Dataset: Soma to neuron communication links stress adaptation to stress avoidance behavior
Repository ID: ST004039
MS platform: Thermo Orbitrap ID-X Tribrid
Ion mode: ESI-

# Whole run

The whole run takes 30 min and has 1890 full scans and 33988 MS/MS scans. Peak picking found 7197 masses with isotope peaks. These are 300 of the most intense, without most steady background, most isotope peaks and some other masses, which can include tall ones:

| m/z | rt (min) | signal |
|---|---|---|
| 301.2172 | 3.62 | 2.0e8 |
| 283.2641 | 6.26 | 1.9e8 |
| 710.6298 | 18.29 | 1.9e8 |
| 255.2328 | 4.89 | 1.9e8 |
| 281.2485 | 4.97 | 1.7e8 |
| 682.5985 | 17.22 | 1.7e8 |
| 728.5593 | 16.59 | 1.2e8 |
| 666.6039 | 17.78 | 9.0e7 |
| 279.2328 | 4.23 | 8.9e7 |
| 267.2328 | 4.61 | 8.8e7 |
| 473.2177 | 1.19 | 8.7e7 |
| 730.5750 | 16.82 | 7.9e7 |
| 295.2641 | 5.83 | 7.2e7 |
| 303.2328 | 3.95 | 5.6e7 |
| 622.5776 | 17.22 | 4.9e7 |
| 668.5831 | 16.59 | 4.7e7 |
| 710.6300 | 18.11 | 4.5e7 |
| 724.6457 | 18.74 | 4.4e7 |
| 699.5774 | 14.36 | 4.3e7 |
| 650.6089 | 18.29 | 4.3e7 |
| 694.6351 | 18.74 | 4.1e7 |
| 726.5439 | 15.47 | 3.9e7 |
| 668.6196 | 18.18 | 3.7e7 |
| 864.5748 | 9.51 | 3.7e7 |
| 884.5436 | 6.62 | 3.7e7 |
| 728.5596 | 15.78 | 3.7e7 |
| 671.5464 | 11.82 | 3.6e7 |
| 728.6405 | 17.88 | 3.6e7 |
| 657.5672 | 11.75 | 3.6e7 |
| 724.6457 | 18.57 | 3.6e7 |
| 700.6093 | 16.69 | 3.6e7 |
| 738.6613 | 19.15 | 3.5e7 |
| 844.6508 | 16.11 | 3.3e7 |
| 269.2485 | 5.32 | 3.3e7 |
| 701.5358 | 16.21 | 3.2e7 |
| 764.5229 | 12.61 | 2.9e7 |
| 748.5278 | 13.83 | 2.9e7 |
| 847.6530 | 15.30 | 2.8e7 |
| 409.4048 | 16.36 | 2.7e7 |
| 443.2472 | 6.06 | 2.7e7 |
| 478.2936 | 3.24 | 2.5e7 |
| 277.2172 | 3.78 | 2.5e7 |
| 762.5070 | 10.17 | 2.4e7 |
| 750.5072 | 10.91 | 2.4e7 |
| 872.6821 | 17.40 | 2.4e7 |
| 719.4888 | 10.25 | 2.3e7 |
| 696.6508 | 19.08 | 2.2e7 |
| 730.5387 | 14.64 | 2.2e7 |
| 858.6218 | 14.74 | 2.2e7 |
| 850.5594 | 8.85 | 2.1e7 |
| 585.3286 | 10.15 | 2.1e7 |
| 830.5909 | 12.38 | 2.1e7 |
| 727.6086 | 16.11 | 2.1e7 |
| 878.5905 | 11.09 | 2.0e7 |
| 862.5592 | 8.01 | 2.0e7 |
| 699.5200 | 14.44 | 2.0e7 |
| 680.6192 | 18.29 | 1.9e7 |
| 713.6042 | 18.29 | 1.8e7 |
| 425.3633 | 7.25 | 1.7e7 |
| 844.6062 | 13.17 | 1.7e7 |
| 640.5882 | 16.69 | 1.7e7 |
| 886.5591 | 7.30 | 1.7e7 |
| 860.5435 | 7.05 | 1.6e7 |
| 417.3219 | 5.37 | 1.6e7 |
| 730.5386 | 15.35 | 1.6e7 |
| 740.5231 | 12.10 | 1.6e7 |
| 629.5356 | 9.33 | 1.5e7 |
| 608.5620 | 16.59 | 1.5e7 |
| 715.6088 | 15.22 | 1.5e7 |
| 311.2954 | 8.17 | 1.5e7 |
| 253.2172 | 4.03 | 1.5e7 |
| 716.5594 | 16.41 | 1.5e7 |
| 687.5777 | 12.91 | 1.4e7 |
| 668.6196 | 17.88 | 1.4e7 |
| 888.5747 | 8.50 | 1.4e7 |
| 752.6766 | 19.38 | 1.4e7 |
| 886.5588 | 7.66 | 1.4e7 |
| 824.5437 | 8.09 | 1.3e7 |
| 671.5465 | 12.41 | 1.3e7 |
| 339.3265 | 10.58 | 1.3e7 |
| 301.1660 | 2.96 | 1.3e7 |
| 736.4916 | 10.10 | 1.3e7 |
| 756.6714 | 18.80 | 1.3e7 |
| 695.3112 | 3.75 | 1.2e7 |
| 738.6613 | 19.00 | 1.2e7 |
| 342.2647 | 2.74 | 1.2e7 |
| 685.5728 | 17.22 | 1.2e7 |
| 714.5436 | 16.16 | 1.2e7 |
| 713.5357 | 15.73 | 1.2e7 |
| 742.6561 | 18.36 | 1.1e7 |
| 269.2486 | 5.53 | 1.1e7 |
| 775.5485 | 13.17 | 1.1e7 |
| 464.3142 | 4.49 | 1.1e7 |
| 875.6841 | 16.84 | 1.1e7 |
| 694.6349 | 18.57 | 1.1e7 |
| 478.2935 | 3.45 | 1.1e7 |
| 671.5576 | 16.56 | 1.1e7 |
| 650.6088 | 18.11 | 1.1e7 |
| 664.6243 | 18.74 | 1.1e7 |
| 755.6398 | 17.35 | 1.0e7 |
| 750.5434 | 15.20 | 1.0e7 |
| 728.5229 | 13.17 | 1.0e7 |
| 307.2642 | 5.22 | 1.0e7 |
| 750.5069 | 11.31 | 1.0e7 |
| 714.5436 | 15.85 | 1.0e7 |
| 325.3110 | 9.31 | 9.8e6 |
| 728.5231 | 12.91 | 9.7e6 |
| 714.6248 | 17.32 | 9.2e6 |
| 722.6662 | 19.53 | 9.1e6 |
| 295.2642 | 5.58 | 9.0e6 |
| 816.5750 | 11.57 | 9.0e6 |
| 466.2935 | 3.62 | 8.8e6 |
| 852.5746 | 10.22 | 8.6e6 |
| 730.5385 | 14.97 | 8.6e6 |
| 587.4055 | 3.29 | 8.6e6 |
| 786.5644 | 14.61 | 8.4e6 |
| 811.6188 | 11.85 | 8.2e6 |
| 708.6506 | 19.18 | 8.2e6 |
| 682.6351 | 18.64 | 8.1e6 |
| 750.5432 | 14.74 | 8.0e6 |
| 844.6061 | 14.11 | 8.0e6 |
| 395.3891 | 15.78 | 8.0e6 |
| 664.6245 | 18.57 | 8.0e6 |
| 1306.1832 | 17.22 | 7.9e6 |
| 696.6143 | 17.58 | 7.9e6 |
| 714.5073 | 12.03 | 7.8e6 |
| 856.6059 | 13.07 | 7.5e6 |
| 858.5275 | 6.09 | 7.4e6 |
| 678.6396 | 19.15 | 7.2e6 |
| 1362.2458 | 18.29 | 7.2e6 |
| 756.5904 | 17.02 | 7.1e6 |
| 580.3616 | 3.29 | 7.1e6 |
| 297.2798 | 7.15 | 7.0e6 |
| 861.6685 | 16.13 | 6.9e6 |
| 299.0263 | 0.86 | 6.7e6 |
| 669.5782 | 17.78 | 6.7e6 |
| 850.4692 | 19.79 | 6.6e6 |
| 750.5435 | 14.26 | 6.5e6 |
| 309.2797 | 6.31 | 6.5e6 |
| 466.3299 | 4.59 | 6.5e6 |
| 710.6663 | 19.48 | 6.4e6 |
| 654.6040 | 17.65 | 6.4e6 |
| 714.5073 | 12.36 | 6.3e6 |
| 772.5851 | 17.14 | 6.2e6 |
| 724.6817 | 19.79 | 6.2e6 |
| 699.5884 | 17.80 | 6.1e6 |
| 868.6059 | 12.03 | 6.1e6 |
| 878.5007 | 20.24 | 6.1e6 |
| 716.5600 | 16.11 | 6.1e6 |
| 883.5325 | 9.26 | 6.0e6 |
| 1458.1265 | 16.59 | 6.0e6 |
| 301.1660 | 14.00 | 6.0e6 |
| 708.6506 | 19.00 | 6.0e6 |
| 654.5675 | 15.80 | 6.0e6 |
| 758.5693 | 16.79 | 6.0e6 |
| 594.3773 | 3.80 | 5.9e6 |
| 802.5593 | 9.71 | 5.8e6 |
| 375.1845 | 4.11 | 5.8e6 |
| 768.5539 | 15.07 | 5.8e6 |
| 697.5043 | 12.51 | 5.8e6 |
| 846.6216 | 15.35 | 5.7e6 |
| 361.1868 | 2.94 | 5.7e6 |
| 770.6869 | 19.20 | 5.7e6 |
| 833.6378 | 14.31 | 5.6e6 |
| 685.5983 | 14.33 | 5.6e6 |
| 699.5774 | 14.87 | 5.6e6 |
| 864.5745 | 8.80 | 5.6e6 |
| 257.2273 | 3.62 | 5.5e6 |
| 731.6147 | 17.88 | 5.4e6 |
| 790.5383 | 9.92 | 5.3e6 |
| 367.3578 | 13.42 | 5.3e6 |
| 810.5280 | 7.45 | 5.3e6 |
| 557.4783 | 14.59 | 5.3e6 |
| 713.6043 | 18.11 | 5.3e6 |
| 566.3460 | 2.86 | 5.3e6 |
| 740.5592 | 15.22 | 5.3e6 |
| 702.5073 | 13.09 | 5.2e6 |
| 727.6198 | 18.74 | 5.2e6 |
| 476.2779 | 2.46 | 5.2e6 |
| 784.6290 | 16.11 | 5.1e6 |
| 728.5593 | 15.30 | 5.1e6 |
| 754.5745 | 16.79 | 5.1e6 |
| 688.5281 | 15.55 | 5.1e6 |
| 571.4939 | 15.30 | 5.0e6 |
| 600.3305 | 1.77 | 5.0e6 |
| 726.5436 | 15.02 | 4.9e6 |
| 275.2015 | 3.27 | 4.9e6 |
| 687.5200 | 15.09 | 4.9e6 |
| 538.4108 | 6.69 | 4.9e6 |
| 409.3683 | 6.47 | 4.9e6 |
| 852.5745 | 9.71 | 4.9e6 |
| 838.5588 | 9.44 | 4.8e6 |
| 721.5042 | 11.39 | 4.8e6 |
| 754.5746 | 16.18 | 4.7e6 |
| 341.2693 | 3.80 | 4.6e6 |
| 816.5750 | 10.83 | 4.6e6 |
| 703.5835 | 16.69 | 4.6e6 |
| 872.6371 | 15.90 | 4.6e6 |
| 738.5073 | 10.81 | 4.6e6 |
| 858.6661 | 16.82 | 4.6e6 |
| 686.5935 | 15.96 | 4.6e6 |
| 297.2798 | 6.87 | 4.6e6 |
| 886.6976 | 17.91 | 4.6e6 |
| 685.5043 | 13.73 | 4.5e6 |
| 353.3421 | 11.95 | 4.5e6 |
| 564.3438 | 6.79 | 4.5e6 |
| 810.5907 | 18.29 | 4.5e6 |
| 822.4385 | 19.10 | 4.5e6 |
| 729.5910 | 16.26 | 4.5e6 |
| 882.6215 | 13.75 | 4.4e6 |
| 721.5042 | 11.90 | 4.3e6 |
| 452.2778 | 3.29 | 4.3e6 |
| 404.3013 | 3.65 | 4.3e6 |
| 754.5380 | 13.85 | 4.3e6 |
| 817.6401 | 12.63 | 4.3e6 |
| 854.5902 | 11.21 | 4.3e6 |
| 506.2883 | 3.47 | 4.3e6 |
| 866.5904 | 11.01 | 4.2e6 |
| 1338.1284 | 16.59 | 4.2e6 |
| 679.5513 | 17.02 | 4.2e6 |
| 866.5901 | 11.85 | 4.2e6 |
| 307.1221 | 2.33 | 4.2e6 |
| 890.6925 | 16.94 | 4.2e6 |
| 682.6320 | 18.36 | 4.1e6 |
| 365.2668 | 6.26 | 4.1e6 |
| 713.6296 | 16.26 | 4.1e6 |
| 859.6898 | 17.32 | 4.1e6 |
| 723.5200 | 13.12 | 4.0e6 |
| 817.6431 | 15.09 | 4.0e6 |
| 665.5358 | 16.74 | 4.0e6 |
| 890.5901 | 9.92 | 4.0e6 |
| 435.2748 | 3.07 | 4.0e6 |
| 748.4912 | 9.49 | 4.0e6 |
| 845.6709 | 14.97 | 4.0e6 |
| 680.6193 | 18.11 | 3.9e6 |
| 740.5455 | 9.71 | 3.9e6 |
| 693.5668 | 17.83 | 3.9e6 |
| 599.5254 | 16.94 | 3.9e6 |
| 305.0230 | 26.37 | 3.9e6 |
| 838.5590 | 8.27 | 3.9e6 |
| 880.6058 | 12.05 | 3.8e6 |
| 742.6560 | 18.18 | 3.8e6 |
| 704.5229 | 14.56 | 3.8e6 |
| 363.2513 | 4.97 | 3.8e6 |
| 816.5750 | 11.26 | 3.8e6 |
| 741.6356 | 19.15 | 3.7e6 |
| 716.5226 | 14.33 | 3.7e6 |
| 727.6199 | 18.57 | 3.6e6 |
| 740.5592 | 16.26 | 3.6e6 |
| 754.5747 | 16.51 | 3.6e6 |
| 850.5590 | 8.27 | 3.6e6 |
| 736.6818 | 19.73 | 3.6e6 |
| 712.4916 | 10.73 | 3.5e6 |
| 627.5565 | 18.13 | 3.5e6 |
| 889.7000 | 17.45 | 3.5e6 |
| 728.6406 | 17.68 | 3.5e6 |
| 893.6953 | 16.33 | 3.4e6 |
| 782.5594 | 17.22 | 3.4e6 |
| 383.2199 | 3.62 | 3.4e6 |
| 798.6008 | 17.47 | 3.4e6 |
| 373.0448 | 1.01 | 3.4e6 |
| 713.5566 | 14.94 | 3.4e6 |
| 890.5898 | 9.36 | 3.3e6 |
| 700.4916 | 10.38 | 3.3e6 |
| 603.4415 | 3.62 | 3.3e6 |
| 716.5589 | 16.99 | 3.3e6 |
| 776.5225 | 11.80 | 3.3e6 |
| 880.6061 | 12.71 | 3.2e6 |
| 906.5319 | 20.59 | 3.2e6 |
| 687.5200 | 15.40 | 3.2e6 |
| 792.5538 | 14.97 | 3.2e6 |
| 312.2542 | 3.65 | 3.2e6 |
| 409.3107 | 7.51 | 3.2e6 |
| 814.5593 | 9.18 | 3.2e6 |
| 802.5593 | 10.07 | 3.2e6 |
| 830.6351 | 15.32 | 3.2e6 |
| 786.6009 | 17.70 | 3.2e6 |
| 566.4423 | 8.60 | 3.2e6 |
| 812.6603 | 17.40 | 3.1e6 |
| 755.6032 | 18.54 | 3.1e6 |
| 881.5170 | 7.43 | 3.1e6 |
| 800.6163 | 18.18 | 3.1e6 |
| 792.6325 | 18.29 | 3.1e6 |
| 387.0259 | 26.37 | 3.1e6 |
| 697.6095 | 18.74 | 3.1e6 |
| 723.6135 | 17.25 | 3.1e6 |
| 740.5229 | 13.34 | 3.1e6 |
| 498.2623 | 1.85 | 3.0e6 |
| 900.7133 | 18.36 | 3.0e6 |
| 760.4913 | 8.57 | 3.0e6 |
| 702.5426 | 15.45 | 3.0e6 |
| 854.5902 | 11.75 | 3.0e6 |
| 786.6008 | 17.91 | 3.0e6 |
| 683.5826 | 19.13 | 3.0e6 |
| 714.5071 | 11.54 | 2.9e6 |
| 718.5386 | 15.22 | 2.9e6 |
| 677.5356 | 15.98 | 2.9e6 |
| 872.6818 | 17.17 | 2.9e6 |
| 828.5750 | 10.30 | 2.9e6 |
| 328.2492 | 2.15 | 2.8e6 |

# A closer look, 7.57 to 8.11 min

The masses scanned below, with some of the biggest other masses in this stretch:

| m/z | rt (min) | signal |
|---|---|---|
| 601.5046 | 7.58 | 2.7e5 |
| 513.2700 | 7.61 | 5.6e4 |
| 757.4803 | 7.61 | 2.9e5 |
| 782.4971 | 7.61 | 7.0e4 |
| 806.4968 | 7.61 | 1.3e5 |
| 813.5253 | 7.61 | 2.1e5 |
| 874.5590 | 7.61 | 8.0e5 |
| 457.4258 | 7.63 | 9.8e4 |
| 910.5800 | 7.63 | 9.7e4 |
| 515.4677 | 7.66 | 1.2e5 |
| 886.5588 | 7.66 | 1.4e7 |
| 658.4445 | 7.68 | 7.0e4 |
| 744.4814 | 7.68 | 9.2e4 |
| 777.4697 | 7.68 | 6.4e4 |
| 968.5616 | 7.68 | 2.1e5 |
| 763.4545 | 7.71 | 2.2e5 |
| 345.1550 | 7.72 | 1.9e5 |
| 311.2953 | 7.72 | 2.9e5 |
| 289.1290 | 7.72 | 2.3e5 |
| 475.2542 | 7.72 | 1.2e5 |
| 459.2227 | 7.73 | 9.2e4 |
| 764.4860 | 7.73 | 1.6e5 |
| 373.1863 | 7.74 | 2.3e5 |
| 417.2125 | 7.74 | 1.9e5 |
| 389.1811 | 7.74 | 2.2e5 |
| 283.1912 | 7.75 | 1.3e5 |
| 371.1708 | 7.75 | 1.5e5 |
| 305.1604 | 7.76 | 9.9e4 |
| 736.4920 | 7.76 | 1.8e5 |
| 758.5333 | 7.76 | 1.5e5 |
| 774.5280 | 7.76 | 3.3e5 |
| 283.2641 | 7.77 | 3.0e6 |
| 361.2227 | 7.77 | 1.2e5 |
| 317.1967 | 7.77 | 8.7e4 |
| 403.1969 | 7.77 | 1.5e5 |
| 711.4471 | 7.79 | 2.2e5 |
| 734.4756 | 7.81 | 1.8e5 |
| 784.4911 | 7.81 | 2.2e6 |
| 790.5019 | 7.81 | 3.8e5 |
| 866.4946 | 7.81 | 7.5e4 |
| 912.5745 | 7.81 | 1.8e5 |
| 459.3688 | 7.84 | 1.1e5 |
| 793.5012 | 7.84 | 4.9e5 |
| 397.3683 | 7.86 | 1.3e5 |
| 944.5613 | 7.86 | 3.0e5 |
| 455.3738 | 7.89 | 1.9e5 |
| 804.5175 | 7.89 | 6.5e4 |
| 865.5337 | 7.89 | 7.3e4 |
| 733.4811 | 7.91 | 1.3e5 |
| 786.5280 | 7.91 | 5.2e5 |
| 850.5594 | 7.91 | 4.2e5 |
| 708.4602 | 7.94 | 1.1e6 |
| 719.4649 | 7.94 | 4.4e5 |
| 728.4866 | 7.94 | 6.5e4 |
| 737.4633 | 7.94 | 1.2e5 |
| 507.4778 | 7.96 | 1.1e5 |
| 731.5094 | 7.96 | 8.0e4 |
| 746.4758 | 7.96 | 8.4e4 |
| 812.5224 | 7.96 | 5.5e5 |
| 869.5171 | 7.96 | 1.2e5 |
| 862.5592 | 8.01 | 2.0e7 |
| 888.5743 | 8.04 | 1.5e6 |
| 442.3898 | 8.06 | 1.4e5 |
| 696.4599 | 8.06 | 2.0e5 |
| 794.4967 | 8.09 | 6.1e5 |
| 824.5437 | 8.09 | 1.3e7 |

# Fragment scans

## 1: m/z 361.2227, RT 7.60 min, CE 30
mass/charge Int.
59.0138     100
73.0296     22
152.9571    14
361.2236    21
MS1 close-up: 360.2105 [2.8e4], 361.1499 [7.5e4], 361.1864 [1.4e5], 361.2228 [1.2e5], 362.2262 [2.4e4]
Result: Tentative composition C18H33O7-. Estimated probability 0.54. The spectrum may be mixed.
Fragment ions: 59.0138 C2H3O2-; 73.0296 C3H5O2-; 361.2236 C18H33O7- (precursor)

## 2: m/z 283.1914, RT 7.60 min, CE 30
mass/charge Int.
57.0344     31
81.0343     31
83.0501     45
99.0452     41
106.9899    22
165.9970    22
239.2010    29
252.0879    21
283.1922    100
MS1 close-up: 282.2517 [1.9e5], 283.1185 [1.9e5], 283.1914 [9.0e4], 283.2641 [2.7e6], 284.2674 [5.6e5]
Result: Ion formula C16H27O4-; adduct and structure open. Estimated probability 1.00.
Fragment ions: 57.0344 C3H5O-; 81.0343 C5H5O-; 83.0501 C5H7O-; 99.0452 C5H7O2-; 239.2010 C15H27O2- (loss of CO2); 283.1922 C16H27O4- (precursor)

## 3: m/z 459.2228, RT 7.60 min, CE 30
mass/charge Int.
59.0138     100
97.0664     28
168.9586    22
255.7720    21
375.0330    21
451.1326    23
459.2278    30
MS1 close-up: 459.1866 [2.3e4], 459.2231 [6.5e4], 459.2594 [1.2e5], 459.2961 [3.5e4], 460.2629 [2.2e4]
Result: Ion formula C22H35O10-; adduct and structure open. A better scan would help confirm this. Estimated probability 0.91. The spectrum may be mixed.
Fragment ions: 59.0138 C2H3O2-; 97.0664 C6H9O-; 459.2278 C22H35O10- (precursor)

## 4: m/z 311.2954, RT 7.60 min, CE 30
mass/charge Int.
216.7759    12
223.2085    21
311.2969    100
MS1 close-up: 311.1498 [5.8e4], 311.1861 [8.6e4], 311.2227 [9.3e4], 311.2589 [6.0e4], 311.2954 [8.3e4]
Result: Ion formula C20H39O2-; adduct and structure open. A better scan would help confirm this. The spectrum may be mixed.

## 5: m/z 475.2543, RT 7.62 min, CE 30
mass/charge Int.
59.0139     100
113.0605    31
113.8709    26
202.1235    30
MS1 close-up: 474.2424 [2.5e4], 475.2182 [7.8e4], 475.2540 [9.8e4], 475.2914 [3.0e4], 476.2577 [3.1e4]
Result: Tentative composition C23H39O10-. Estimated probability 0.64. The spectrum may be mixed.
Fragment ions: 59.0139 C2H3O2-; 113.0605 C6H9O2-

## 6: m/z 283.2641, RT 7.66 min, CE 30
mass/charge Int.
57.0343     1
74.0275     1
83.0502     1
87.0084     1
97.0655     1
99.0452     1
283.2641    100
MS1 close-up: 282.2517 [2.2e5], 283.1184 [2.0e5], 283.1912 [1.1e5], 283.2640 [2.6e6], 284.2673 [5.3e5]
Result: Ion formula C18H35O2-; adduct and structure open. Estimated probability 0.99. Class: Fatty Acyls. May be an in-source fragment.
Fragment ions: 57.0343 C3H5O-; 83.0502 C5H7O-; 97.0655 C6H9O-; 99.0452 C5H7O2-; 283.2641 C18H35O2- (precursor)

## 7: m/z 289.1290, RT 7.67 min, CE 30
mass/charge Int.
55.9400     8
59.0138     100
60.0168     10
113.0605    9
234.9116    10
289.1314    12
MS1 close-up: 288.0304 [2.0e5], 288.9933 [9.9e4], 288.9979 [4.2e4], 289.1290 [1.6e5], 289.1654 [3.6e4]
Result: Ion formula C13H21O7-; adduct and structure open. Estimated probability 0.90.
Fragment ions: 59.0138 C2H3O2-; 113.0605 C6H9O2-; 289.1314 C13H21O7- (precursor)

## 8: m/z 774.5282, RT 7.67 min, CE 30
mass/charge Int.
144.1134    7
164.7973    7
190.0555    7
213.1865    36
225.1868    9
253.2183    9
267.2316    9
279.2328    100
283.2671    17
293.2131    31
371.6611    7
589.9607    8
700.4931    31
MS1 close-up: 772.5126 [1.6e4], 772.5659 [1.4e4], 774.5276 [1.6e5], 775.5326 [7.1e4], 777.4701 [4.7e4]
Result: The fragments point to phosphatidylcholine: PC 13:0_18:2, C39H74NO8P, [M+CH3COO]-.
Fragment ions: 213.1865 C13H25O2-; 225.1868 C14H25O2-; 279.2328 C18H31O2-; 293.2131 C18H29O3-; 700.4931 C38H71NO8P- (loss of C3H6O2)

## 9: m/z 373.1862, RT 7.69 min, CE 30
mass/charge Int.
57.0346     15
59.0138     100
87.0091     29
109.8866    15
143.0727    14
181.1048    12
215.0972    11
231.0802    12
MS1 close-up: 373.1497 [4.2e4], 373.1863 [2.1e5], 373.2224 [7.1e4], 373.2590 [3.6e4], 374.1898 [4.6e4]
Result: Ion formula C18H29O8-; adduct and structure open. Estimated probability 0.97.
Fragment ions: 57.0346 C3H5O-; 59.0138 C2H3O2-; 87.0091 C3H3O3-

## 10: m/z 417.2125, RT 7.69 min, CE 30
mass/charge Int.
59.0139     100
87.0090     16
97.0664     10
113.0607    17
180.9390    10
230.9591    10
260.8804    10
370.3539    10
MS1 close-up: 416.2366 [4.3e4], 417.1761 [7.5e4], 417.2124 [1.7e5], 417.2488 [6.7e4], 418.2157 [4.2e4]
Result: Ion formula C20H33O9-; adduct and structure open. Estimated probability 0.97.
Fragment ions: 59.0139 C2H3O2-; 87.0090 C3H3O3-; 97.0664 C6H9O-; 113.0607 C6H9O2-

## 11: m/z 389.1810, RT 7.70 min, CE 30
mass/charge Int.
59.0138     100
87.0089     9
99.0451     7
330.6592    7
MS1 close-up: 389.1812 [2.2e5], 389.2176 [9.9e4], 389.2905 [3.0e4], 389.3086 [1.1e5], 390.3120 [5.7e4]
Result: Ion formula C18H29O9-; adduct and structure open. Estimated probability 0.98.
Fragment ions: 59.0138 C2H3O2-; 87.0089 C3H3O3-; 99.0451 C5H7O2-

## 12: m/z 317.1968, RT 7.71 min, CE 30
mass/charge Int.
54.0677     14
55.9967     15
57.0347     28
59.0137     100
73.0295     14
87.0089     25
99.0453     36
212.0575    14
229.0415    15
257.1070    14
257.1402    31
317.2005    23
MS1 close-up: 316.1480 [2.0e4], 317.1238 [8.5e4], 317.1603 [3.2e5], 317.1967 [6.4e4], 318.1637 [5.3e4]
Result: Ion formula C16H29O6-; adduct and structure open. Estimated probability 0.98.
Fragment ions: 57.0347 C3H5O-; 59.0137 C2H3O2-; 73.0295 C3H5O2-; 87.0089 C3H3O3-; 99.0453 C5H7O2-; 257.1402 C13H21O5- (loss of C3H8O); 317.2005 C16H29O6- (precursor)

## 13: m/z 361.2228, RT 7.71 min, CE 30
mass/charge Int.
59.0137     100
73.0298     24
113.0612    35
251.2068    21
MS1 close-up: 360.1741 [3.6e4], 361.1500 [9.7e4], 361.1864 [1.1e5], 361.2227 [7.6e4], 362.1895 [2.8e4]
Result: Ion formula C18H33O7-; adduct and structure open. Estimated probability 0.92.
Fragment ions: 59.0137 C2H3O2-; 73.0298 C3H5O2-; 113.0612 C6H9O2-

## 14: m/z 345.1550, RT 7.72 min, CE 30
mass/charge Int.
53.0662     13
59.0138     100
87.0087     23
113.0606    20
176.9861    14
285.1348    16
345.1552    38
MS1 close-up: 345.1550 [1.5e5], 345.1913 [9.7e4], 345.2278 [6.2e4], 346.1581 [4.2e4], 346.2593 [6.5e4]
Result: Ion formula C16H25O8-; adduct and structure open. Estimated probability 0.97.
Fragment ions: 59.0138 C2H3O2-; 87.0087 C3H3O3-; 113.0606 C6H9O2-; 285.1348 C14H21O6- (loss of C2H4O2); 345.1552 C16H25O8- (precursor)

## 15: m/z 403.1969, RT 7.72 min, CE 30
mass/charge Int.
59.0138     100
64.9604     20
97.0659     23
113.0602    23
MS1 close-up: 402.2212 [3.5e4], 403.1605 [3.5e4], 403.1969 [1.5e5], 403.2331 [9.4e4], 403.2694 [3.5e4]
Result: Ion formula C19H31O9-; adduct and structure open. Estimated probability 0.99.
Fragment ions: 59.0138 C2H3O2-; 97.0659 C6H9O-; 113.0602 C6H9O2-

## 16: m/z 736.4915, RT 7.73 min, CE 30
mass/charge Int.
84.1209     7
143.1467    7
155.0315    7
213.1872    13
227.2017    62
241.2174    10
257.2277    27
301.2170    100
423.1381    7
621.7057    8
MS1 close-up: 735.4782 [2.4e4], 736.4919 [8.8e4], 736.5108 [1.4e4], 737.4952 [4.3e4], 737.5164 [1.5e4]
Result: C41H71NO8P-; most likely C41H72NO8P as [M-H]-. No structure assigned. Estimated probability 0.97. Class: Glycerophospholipids.
Candidates for C41H72NO8P [M-H]-, with the chance of each: CCC=CCC=CCC=CCC=CCC=CCCCC(=O)OCC(COP(=O)(O)OCCN(C)C)OC(=O)CCCCCCCCCCCCC (0.15); CCC=CCC=CCC=CCC=CCC=CCCCC(=O)OC(COC(=O)CCCCCCCCCCCCC)COP(=O)(O)OCCN(C)C (0.14); none of these (0.71)
Fragment ions: 227.2017 C14H27O2-; 241.2174 C15H29O2-; 257.2277 C19H29-; 301.2170 C20H29O2-

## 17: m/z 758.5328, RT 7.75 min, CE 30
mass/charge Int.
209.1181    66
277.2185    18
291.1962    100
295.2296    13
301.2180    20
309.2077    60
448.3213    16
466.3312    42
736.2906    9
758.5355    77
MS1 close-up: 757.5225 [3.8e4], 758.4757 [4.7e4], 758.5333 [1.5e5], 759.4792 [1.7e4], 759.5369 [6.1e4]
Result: Ion formula C41H77NO9P-; adduct and structure open. Estimated probability 0.91. Class: Glycerophospholipids.
Fragment ions: 209.1181 C12H17O3-; 291.1962 C18H27O3-; 295.2296 C21H29N-•; 301.2180 C20H29O2-; 309.2077 C18H29O4-; 466.3312 C23H49NO6P-; 758.5355 C41H77NO9P- (precursor)

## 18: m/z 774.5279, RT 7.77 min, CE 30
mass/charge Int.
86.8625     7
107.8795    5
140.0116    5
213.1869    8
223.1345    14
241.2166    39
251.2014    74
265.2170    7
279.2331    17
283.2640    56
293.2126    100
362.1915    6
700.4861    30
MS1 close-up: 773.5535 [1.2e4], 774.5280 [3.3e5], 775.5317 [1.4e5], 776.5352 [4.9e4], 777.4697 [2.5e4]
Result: Ion formula C41H77NO10P-; adduct and structure open. Estimated probability 0.98. Class: Glycerophospholipids.
Fragment ions: 140.0116 C2H7NO4P-; 213.1869 C13H25O2-; 223.1345 C13H19O3-; 241.2166 C15H29O2-; 251.2014 C16H27O2-; 265.2170 C17H29O2-; 279.2331 C18H31O2-; 283.2640 C18H35O2-; 293.2126 C18H29O3-; 362.1915 C27H24N-

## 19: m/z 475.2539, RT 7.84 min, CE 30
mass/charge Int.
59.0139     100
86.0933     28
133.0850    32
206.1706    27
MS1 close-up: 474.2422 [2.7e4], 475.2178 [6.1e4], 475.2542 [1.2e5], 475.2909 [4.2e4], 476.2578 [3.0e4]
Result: Ion formula C23H39O10-; adduct and structure open. A better scan would help confirm this. Estimated probability 0.92.
Fragment ions: 59.0139 C2H3O2-

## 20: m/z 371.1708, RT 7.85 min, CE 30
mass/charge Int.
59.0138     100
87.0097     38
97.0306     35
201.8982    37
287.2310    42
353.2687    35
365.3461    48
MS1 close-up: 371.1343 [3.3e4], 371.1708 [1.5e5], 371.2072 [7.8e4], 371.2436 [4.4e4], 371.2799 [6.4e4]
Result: Tentative composition C18H27O8-. A better scan would help confirm this. The spectrum may be mixed.

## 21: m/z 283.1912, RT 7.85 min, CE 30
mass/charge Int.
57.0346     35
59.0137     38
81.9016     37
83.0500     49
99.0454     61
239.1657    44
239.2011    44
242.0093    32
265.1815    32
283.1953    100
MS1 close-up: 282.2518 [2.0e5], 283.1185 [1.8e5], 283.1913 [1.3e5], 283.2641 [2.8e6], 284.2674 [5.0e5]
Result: C16H27O4-; most likely C16H28O4 as [M-H]-. No structure assigned. Estimated probability 0.85. The spectrum may be mixed.
Fragment ions: 57.0346 C3H5O-; 59.0137 C2H3O2-; 83.0500 C5H7O-; 99.0454 C5H7O2-; 239.1657 C14H23O3- (loss of C2H4O); 239.2011 C15H27O2- (loss of CO2); 265.1815 C16H25O3- (loss of H2O)

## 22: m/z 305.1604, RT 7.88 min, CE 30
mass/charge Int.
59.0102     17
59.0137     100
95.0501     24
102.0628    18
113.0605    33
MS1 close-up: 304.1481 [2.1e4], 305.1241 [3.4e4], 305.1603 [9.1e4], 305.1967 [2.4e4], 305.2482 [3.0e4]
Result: Ion formula C14H25O7-; adduct and structure open. A better scan would help confirm this. Estimated probability 0.95. The spectrum may be mixed.
Fragment ions: 59.0137 C2H3O2-; 95.0501 C6H7O-; 113.0605 C6H9O2-

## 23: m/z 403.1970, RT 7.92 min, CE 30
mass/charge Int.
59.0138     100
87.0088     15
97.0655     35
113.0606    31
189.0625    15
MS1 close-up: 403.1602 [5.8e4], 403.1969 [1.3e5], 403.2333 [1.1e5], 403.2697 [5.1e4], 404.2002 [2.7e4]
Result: Ion formula C19H31O9-; adduct and structure open. Estimated probability 0.99.
Fragment ions: 59.0138 C2H3O2-; 87.0088 C3H3O3-; 97.0655 C6H9O-; 113.0606 C6H9O2-

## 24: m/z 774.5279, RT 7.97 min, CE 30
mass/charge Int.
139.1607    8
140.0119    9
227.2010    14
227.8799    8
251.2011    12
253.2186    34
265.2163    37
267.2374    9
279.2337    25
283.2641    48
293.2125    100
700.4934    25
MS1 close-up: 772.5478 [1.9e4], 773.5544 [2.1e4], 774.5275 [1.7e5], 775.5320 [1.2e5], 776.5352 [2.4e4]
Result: PC 14:0_17:2, C39H74NO8P, [M+CH3COO]-; phosphatidylcholine by its class-specific fragments.
Fragment ions: 140.0119 C2H7NO4P-; 227.2010 C14H27O2-; 251.2011 C16H27O2-; 265.2163 C17H29O2-; 279.2337 C18H31O2-; 283.2641 C18H35O2-; 293.2125 C18H29O3-; 700.4934 C38H71NO8P- (loss of C3H6O2)

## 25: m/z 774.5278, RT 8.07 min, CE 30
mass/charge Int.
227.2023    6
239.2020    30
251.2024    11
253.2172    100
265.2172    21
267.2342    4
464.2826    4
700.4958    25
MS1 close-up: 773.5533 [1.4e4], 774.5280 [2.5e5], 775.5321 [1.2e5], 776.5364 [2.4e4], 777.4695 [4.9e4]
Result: phosphatidylcholine; PC 15:1_16:1; C39H74NO8P; [M+CH3COO]-.
Fragment ions: 227.2023 C14H27O2-; 239.2020 C15H27O2-; 251.2024 C16H27O2-; 253.2172 C16H29O2-; 265.2172 C17H29O2-

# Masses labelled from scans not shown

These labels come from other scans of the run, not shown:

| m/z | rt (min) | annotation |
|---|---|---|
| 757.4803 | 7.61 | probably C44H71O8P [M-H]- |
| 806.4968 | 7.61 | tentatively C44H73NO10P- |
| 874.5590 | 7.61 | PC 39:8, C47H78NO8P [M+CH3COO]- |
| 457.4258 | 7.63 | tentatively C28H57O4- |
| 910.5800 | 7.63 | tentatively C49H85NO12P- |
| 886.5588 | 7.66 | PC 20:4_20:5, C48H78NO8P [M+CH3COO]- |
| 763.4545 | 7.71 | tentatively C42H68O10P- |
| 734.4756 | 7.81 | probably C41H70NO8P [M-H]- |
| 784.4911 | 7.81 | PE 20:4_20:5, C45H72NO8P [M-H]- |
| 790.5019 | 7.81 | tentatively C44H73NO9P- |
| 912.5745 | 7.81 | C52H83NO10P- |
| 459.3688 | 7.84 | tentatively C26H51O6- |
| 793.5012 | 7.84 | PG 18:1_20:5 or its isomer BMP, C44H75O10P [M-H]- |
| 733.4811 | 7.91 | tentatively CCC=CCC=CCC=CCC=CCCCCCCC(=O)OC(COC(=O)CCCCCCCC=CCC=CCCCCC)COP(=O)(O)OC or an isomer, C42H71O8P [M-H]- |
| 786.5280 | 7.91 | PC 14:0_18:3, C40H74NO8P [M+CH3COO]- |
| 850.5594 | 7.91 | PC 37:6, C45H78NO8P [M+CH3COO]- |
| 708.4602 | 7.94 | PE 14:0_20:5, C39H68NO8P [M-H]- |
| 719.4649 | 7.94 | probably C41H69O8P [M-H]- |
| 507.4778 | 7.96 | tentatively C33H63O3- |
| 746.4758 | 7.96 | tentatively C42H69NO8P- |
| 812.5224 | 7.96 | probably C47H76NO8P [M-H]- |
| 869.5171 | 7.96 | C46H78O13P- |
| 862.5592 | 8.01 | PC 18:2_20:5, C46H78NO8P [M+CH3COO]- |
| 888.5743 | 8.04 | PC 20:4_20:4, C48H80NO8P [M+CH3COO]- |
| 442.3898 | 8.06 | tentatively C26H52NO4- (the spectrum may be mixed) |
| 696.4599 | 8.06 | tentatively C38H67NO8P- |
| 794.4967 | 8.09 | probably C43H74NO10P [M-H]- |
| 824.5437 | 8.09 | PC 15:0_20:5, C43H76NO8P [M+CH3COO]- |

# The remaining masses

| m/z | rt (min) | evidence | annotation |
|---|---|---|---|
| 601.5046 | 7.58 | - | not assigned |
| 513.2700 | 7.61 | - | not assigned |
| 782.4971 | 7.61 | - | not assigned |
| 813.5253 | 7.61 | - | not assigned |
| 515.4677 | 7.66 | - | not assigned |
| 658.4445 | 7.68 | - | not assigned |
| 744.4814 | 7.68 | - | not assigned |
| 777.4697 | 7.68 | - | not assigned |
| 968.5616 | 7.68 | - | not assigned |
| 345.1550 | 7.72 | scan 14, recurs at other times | C16H25O8- (perhaps background, or a peak's tail) |
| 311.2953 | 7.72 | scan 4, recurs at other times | probably C20H39O2- (the spectrum may be mixed) (perhaps background, or a peak's tail) |
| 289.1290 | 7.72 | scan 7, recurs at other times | C13H21O7- (perhaps background, or a peak's tail) |
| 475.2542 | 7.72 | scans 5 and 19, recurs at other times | tentatively C23H39O10- (the spectrum may be mixed) (perhaps background, or a peak's tail) |
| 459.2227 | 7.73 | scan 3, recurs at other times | probably C22H35O10- (the spectrum may be mixed) (perhaps background, or a peak's tail) |
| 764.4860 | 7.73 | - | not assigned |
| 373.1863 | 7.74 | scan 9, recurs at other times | C18H29O8- (perhaps background, or a peak's tail) |
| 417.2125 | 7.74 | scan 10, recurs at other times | C20H33O9- (perhaps background, or a peak's tail) |
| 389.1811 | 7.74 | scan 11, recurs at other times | C18H29O9- (perhaps background, or a peak's tail) |
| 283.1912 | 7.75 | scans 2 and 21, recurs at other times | probably C16H28O4 [M-H]- (the spectrum may be mixed) (perhaps background, or a peak's tail) |
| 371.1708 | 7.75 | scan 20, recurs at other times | tentatively C18H27O8- (the spectrum may be mixed) (perhaps background, or a peak's tail) |
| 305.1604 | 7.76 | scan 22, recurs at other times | probably C14H25O7- (the spectrum may be mixed) (perhaps background, or a peak's tail) |
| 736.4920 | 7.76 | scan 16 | probably C41H72NO8P [M-H]- |
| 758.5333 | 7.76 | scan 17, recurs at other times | C41H77NO9P- (perhaps background, or a peak's tail) |
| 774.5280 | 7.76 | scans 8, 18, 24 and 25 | PC 13:0_18:2, C39H74NO8P [M+CH3COO]- |
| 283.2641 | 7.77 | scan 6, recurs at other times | C18H35O2- (perhaps background, or a peak's tail) |
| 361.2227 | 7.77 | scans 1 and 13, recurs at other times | tentatively C18H33O7- (the spectrum may be mixed) (perhaps background, or a peak's tail) |
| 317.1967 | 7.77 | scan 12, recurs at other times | C16H29O6- (perhaps background, or a peak's tail) |
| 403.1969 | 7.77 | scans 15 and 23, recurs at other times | C19H31O9- (perhaps background, or a peak's tail) |
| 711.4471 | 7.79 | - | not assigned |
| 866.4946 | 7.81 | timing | probably [M-H+CH3COONa]- of the molecule that gives 784.4911 (PE 20:4_20:5) |
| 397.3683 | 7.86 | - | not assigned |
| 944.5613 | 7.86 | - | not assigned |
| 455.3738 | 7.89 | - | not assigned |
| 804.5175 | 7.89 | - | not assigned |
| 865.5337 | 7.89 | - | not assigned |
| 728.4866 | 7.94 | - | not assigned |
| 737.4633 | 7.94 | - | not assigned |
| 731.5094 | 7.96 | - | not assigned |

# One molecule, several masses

- At 7.81 min, 2 masses probably come from one molecule, PE 20:4_20:5 (C45H72NO8P): 784.4911 [M-H]- and 866.4946 [M-H+CH3COONa]-.